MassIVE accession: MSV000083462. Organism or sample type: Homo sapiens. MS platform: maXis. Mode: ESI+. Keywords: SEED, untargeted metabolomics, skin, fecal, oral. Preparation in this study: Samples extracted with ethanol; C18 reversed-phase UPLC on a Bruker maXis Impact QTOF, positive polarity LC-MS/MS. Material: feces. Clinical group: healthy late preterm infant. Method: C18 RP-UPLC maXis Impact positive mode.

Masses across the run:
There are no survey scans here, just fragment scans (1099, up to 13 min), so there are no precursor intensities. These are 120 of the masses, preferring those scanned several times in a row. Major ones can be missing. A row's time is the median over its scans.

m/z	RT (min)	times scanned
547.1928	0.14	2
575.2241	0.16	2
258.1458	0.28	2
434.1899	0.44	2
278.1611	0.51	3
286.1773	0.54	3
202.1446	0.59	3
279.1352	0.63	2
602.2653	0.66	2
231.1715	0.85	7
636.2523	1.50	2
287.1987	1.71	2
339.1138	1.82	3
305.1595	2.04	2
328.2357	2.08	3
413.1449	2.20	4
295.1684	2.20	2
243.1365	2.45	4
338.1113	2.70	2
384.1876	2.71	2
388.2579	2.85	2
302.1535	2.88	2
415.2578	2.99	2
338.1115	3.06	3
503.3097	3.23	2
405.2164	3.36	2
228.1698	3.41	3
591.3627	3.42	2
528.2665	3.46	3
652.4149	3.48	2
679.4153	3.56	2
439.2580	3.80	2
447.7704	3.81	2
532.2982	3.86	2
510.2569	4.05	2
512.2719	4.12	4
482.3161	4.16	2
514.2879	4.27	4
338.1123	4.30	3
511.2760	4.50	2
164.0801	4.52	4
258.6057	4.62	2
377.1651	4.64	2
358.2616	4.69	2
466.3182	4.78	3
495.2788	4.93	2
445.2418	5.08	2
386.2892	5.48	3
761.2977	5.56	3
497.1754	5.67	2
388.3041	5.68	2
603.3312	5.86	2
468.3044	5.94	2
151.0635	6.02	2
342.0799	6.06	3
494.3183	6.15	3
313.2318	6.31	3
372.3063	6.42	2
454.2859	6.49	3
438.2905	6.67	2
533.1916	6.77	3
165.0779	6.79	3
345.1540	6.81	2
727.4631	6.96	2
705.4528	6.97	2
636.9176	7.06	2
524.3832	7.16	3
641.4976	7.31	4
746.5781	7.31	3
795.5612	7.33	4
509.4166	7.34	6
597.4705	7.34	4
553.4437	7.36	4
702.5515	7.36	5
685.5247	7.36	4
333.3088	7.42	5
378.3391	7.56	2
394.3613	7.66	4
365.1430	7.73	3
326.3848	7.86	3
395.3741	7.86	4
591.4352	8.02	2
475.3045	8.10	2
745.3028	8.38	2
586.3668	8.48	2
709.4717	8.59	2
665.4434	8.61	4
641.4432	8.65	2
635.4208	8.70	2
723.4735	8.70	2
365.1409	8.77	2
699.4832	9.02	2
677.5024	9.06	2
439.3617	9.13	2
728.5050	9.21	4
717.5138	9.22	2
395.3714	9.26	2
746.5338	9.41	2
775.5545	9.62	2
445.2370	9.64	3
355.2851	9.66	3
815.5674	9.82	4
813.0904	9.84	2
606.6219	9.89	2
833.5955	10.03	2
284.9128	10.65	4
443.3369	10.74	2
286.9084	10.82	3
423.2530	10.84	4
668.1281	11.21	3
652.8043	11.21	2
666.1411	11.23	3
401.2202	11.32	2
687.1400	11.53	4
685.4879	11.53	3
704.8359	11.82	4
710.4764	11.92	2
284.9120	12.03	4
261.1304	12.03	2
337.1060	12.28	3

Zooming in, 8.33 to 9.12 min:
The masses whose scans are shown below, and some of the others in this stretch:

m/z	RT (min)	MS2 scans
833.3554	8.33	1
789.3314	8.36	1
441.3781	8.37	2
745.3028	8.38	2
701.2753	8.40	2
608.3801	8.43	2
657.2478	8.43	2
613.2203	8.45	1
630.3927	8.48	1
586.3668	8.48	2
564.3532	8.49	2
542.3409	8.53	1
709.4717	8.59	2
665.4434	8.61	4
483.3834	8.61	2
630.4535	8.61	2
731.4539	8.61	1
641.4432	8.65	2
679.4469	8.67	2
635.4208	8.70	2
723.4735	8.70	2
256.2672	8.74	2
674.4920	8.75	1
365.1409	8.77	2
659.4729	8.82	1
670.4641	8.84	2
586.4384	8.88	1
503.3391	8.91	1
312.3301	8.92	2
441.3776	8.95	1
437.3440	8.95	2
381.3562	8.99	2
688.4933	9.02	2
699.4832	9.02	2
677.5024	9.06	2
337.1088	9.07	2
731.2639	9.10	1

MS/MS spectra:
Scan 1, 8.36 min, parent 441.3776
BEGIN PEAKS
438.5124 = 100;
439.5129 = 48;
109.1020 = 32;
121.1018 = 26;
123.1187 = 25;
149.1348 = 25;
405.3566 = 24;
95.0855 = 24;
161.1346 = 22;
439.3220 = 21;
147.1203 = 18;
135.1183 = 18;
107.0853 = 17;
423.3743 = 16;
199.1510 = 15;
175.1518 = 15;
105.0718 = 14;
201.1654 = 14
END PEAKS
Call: Ion formula C30H49O2+; adduct and structure open. This scan alone may not settle the call. Some main peaks are unassigned, so the spectrum may be mixed.

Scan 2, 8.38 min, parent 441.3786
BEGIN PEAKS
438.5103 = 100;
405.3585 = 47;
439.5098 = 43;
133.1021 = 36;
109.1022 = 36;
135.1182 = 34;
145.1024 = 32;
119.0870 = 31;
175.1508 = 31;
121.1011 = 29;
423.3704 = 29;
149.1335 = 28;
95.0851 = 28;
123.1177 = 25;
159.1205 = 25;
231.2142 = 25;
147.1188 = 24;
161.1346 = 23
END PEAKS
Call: Ion formula C30H49O2+; adduct and structure open. This scan alone may not settle the call.

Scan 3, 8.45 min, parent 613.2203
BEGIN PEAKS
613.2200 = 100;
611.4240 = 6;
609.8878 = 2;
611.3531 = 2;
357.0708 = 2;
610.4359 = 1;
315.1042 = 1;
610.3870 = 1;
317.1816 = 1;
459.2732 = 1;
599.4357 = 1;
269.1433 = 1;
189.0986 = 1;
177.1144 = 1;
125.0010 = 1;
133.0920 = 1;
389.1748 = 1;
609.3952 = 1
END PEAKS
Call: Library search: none. Formula: undetermined.

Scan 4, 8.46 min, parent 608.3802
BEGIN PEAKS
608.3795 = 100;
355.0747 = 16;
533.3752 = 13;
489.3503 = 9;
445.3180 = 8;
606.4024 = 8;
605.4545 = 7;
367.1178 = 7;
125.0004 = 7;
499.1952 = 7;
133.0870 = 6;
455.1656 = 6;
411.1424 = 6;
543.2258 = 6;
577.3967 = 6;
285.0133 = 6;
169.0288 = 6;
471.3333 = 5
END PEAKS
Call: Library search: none. Formula: undetermined.

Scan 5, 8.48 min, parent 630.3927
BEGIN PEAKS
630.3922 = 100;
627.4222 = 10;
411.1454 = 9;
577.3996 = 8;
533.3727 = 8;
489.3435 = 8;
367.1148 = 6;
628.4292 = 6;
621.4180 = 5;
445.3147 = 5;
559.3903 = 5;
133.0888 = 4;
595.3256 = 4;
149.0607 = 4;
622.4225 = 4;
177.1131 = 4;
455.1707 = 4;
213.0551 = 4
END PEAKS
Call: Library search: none. Formula: undetermined.

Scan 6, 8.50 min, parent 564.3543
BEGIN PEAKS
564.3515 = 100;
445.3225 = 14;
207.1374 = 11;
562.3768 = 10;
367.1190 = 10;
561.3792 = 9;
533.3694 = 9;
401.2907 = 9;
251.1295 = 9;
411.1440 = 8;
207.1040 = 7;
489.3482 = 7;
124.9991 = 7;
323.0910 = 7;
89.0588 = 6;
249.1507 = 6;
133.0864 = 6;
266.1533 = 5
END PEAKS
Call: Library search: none. Formula: undetermined. By mass alone: 89.0588 C4H9O2+. Often a marker: 89.0588 (polyethylene glycol unit); isomers are possible.

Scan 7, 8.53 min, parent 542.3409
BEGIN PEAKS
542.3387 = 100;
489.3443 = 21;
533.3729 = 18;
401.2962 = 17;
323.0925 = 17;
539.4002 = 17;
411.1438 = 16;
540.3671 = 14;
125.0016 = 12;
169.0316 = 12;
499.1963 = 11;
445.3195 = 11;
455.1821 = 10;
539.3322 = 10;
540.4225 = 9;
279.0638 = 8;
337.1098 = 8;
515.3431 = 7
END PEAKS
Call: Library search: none. Formula: undetermined.

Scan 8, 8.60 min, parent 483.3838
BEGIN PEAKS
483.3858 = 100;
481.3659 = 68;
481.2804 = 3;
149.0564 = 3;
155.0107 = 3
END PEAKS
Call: Ion formula C30H52NaO3+; adduct and structure open.

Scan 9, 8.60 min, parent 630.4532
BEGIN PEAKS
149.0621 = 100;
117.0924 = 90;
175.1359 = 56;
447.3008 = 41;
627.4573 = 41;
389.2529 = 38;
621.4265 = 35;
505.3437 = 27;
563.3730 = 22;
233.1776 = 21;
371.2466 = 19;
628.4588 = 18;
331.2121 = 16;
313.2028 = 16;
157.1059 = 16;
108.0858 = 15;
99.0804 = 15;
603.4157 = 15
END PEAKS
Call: Best ion formula, uncertain: C32H65NNaO9+. This ion alone may not settle the call.

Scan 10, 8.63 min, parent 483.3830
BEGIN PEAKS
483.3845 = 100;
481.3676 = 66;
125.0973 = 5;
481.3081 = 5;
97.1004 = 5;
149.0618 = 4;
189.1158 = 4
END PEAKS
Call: Ion formula C30H52NaO3+; adduct and structure open. This scan alone may not settle the call.

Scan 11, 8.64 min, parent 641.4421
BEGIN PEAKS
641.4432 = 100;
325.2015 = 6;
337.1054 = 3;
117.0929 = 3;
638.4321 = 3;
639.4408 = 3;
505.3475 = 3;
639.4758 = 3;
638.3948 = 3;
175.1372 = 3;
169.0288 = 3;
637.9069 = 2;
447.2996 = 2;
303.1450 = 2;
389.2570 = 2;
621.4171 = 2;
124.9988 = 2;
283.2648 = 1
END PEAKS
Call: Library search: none. Formula: undetermined.

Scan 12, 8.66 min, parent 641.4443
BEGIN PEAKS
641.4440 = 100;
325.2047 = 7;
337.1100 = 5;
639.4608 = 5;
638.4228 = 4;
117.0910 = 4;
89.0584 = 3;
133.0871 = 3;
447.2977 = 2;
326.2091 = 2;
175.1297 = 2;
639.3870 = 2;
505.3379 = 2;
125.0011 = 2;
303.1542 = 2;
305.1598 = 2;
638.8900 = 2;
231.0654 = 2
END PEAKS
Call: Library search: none. Formula: undetermined. By mass alone: 89.0584 C4H9O2+. Often a marker: 89.0584 (polyethylene glycol unit); isomers are possible.

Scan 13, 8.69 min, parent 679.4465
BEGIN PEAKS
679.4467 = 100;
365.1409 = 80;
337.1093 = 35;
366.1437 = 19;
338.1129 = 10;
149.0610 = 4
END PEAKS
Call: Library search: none. Ranked ion formulas (unconfirmed): C38H63O10+ 0.19.

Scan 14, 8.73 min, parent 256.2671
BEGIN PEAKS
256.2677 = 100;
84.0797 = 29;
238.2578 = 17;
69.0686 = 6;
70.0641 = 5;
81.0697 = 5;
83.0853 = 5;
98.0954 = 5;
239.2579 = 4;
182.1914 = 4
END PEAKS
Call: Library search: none. Formula: undetermined.

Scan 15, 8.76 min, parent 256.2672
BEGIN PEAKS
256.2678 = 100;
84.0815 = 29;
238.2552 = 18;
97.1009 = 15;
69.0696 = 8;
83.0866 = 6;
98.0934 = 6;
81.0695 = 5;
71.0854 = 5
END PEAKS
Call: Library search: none. Ranked ion formulas (unconfirmed): C16H34NO+ 0.81. Top candidate: [M+H]+ of C16H33NO. If C16H34NO+: assigned ions: 238.2552 C16H32N+, 97.1009 C7H13+, 84.0815 C5H10N+, 83.0866 C6H11+, 81.0695 C6H9+, 71.0854 C5H11+, 69.0696 C5H9+. Precursor loses H2O to 238.2552.

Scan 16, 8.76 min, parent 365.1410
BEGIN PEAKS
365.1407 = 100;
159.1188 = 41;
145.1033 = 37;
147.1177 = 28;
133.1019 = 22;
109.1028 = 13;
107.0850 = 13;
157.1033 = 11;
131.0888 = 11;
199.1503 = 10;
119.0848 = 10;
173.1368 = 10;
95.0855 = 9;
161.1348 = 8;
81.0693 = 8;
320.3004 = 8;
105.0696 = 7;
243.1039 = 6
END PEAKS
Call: Best ion formula, uncertain: C22H21O5+.

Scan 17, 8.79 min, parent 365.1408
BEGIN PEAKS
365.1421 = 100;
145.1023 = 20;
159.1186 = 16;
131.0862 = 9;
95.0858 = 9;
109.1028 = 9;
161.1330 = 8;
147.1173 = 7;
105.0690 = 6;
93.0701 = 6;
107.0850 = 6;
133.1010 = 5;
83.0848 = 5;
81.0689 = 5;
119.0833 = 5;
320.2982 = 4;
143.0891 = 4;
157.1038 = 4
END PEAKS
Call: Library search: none. Formula: undetermined. By mass alone: 109.1028 C8H13+, 83.0848 C6H11+.

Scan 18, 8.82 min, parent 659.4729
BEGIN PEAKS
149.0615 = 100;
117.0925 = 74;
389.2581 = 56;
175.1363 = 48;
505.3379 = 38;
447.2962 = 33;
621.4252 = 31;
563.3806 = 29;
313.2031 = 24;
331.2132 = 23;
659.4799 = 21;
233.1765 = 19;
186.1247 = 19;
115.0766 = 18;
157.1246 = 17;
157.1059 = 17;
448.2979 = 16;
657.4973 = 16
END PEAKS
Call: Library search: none. Formula: undetermined. By mass alone: 117.0925 C6H13O2+.

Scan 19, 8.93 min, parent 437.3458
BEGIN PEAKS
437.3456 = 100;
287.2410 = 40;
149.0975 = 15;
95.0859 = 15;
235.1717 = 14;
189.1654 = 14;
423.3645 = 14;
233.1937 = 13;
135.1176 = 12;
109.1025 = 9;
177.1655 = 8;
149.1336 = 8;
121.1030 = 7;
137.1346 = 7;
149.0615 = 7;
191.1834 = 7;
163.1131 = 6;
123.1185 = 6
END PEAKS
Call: Ion C30H45O2+, likely [M+H]+ of C30H44O2; structure open. This scan alone may not settle the call.
Fragment ions: m/z 95.0859 C7H11+; m/z 109.1025 C8H13+; m/z 121.1030 C9H13+; m/z 123.1185 C9H15+; m/z 135.1176 C10H15+; m/z 149.0615 C9H9O2+; m/z 149.0975 C10H13O+; m/z 149.1336 C11H17+; m/z 163.1131 C11H15O+; m/z 177.1655 C13H21+; m/z 189.1654 C14H21+; m/z 235.1717 C15H23O2+; m/z 437.3456 C30H45O2+ precursor
Candidates for C30H44O2 [M+H]+, with the chance of each: CC1CCC2(C)CCC3(C)C(=CC(=O)C4C5(C)C=CC(=O)C(C)(C)C5CCC43C)C2C1C (in silico): 10%; CC1(C)CCC2(C)CCC3(C)C(=CC(=O)C4C5(C)C=CC(=O)C(C)(C)C5CCC43C)C2C1 (in silico): 9%; none of these: 81%

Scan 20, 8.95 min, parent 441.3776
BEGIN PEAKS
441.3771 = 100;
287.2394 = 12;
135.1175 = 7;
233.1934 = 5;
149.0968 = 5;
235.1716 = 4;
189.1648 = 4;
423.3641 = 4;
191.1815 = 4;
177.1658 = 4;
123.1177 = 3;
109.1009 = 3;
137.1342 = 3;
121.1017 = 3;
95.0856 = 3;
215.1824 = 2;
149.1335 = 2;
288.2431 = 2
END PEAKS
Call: Best ion formula, uncertain: C30H49O2+. This scan alone may not settle the call.
Fragment ions: m/z 95.0856 C7H11+; m/z 109.1009 C8H13+; m/z 121.1017 C9H13+; m/z 123.1177 C9H15+; m/z 135.1175 C10H15+; m/z 137.1342 C10H17+; m/z 149.0968 C10H13O+; m/z 149.1335 C11H17+; m/z 189.1648 C14H21+; m/z 191.1815 C14H23+; m/z 235.1716 C15H23O2+; m/z 287.2394 C20H31O+; m/z 423.3641 C30H47O+ (H2O lost); m/z 441.3771 C30H49O2+ precursor
Candidates for C30H48O2 [M+H]+, with the chance of each: 11-oxo-alpha-amyrin, CC1CCC2(C)CCC3(C)C(=CC(=O)C4C5(C)CCC(O)C(C)(C)C5CCC43C)C2C1C: 11%; 11-oxo-beta-amyrin, CC1(C)CCC2(C)CCC3(C)C(=CC(=O)C4C5(C)CCC(O)C(C)(C)C5CCC43C)C2C1: 9%; none of these: 80%

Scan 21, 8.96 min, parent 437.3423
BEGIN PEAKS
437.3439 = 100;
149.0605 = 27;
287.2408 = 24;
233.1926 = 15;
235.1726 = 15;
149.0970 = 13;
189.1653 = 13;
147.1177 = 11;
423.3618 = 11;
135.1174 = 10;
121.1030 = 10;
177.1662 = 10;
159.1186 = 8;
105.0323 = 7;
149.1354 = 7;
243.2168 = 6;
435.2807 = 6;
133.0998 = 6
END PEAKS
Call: Best ion formula, uncertain: C30H45O2+.
Fragment ions: m/z 105.0323 C7H5O+; m/z 121.1030 C9H13+; m/z 133.0998 C10H13+; m/z 135.1174 C10H15+; m/z 147.1177 C11H15+; m/z 149.0605 C9H9O2+; m/z 149.0970 C10H13O+; m/z 159.1186 C12H15+; m/z 189.1653 C14H21+; m/z 233.1926 C16H25O+; m/z 437.3439 C30H45O2+ precursor

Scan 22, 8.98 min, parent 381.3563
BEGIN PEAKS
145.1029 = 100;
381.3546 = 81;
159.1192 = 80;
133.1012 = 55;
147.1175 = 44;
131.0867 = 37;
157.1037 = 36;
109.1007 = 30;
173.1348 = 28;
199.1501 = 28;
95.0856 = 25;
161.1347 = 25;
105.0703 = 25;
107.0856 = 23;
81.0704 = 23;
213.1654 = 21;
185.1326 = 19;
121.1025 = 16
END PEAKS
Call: Ion C28H45+, likely [M+H-2H2O]+ of C28H48O2; structure open.
Fragment ions: m/z 81.0704 C6H9+; m/z 95.0856 C7H11+; m/z 105.0703 C8H9+; m/z 107.0856 C8H11+; m/z 109.1007 C8H13+; m/z 121.1025 C9H13+; m/z 131.0867 C10H11+; m/z 133.1012 C10H13+; m/z 145.1029 C11H13+; m/z 147.1175 C11H15+; m/z 185.1326 C14H17+; m/z 199.1501 C15H19+; m/z 213.1654 C16H21+; m/z 381.3546 C28H45+ precursor

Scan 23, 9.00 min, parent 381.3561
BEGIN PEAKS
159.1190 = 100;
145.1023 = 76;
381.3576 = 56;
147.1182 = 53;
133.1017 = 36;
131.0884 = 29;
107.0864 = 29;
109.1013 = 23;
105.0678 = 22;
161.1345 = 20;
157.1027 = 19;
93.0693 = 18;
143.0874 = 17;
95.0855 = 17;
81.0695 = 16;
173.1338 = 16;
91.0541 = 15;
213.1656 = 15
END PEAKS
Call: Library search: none. Formula: undetermined. By mass alone: 107.0864 C8H11+.

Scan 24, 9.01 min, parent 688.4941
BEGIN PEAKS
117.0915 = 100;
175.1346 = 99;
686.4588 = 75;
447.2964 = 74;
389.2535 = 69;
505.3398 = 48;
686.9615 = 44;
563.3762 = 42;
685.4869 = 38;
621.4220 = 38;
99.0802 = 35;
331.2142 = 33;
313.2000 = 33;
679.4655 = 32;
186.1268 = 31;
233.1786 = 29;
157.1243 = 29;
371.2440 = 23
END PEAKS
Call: Best ion formula, uncertain: C37H70NO10+. This ion alone may not settle the call.
Fragment ions: m/z 99.0802 C6H11O+; m/z 117.0915 C6H13O2+; m/z 175.1346 C9H19O3+; m/z 186.1268 C13H16N+; m/z 313.2000 C17H29O5+; m/z 371.2440 C20H35O6+; m/z 389.2535 C20H37O7+; m/z 447.2964 C23H43O8+; m/z 505.3398 C26H49O9+; m/z 563.3762 C29H55O10+

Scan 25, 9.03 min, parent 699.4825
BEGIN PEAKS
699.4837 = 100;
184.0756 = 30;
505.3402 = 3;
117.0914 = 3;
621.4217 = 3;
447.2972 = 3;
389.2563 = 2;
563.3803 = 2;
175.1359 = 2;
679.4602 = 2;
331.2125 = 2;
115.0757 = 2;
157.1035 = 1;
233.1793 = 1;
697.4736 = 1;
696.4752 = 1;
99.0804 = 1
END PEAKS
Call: Tentatively the lipid PC 30:4 (C38H68NO8P, [M+H]+). The selected precursor is its M+1 isotope peak.

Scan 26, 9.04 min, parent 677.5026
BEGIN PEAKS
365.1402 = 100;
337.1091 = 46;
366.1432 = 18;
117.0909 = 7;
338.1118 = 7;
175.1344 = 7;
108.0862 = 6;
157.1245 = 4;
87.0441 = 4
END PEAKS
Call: Best ion formula, uncertain: C37H70N2NaO7+. This scan alone may not settle the call.

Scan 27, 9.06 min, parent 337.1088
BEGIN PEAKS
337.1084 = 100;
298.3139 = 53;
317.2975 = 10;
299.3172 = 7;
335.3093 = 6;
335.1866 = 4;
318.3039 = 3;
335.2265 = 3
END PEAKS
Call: Best ion formula, uncertain: C18H18NaO5+. This scan alone may not settle the call.

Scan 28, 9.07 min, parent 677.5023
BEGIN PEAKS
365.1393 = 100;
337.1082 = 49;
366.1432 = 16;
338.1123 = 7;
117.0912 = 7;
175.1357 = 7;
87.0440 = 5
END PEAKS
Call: Best ion formula, uncertain: C37H70N2NaO7+. This scan alone may not settle the call.

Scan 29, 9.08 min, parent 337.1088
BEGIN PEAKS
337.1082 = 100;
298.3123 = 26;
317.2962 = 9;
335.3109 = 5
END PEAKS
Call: Best ion formula, uncertain: C20H17O5+.

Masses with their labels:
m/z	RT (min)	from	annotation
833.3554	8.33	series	likely an ethoxylated polymer, one of a series with steps of C2H4O
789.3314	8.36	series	likely an ethoxylated polymer, one of a series with steps of C2H4O
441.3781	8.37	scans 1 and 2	probably C30H49O2+ (the spectrum may be mixed)
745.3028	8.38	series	likely an ethoxylated polymer, one of a series with steps of C2H4O
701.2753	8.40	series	likely an ethoxylated polymer, one of a series with steps of C2H4O
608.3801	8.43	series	likely an ethoxylated polymer, one of a series with steps of C2H4O
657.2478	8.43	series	likely an ethoxylated polymer, one of a series with steps of C2H4O
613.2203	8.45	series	likely an ethoxylated polymer, one of a series with steps of C2H4O
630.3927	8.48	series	likely an ethoxylated polymer, one of a series with steps of C2H4O
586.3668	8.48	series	likely an ethoxylated polymer, one of a series with steps of C2H4O
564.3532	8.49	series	likely an ethoxylated polymer, one of a series with steps of C2H4O
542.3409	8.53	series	likely an ethoxylated polymer, one of a series with steps of C2H4O
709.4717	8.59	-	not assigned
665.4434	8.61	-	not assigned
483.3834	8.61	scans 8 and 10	probably C30H52NaO3+
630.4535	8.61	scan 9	tentatively C32H65NNaO9+
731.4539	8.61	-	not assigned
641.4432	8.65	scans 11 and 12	not assigned
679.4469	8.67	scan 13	not assigned
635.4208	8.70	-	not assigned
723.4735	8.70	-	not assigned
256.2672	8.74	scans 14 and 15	not assigned
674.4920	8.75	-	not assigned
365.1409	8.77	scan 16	tentatively C22H21O5+
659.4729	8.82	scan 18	not assigned
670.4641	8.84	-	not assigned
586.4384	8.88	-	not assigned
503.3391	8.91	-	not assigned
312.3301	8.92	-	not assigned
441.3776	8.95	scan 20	tentatively C30H49O2+
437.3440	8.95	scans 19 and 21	probably C30H44O2 [M+H]+
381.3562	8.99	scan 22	probably C28H48O2 [M+H-2H2O]+
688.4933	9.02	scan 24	tentatively C37H70NO10+
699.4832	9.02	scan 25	perhaps an isotope peak of C38H69NO8P+
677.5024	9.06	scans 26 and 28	tentatively C37H70N2NaO7+
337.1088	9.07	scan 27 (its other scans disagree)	tentatively C18H18NaO5+
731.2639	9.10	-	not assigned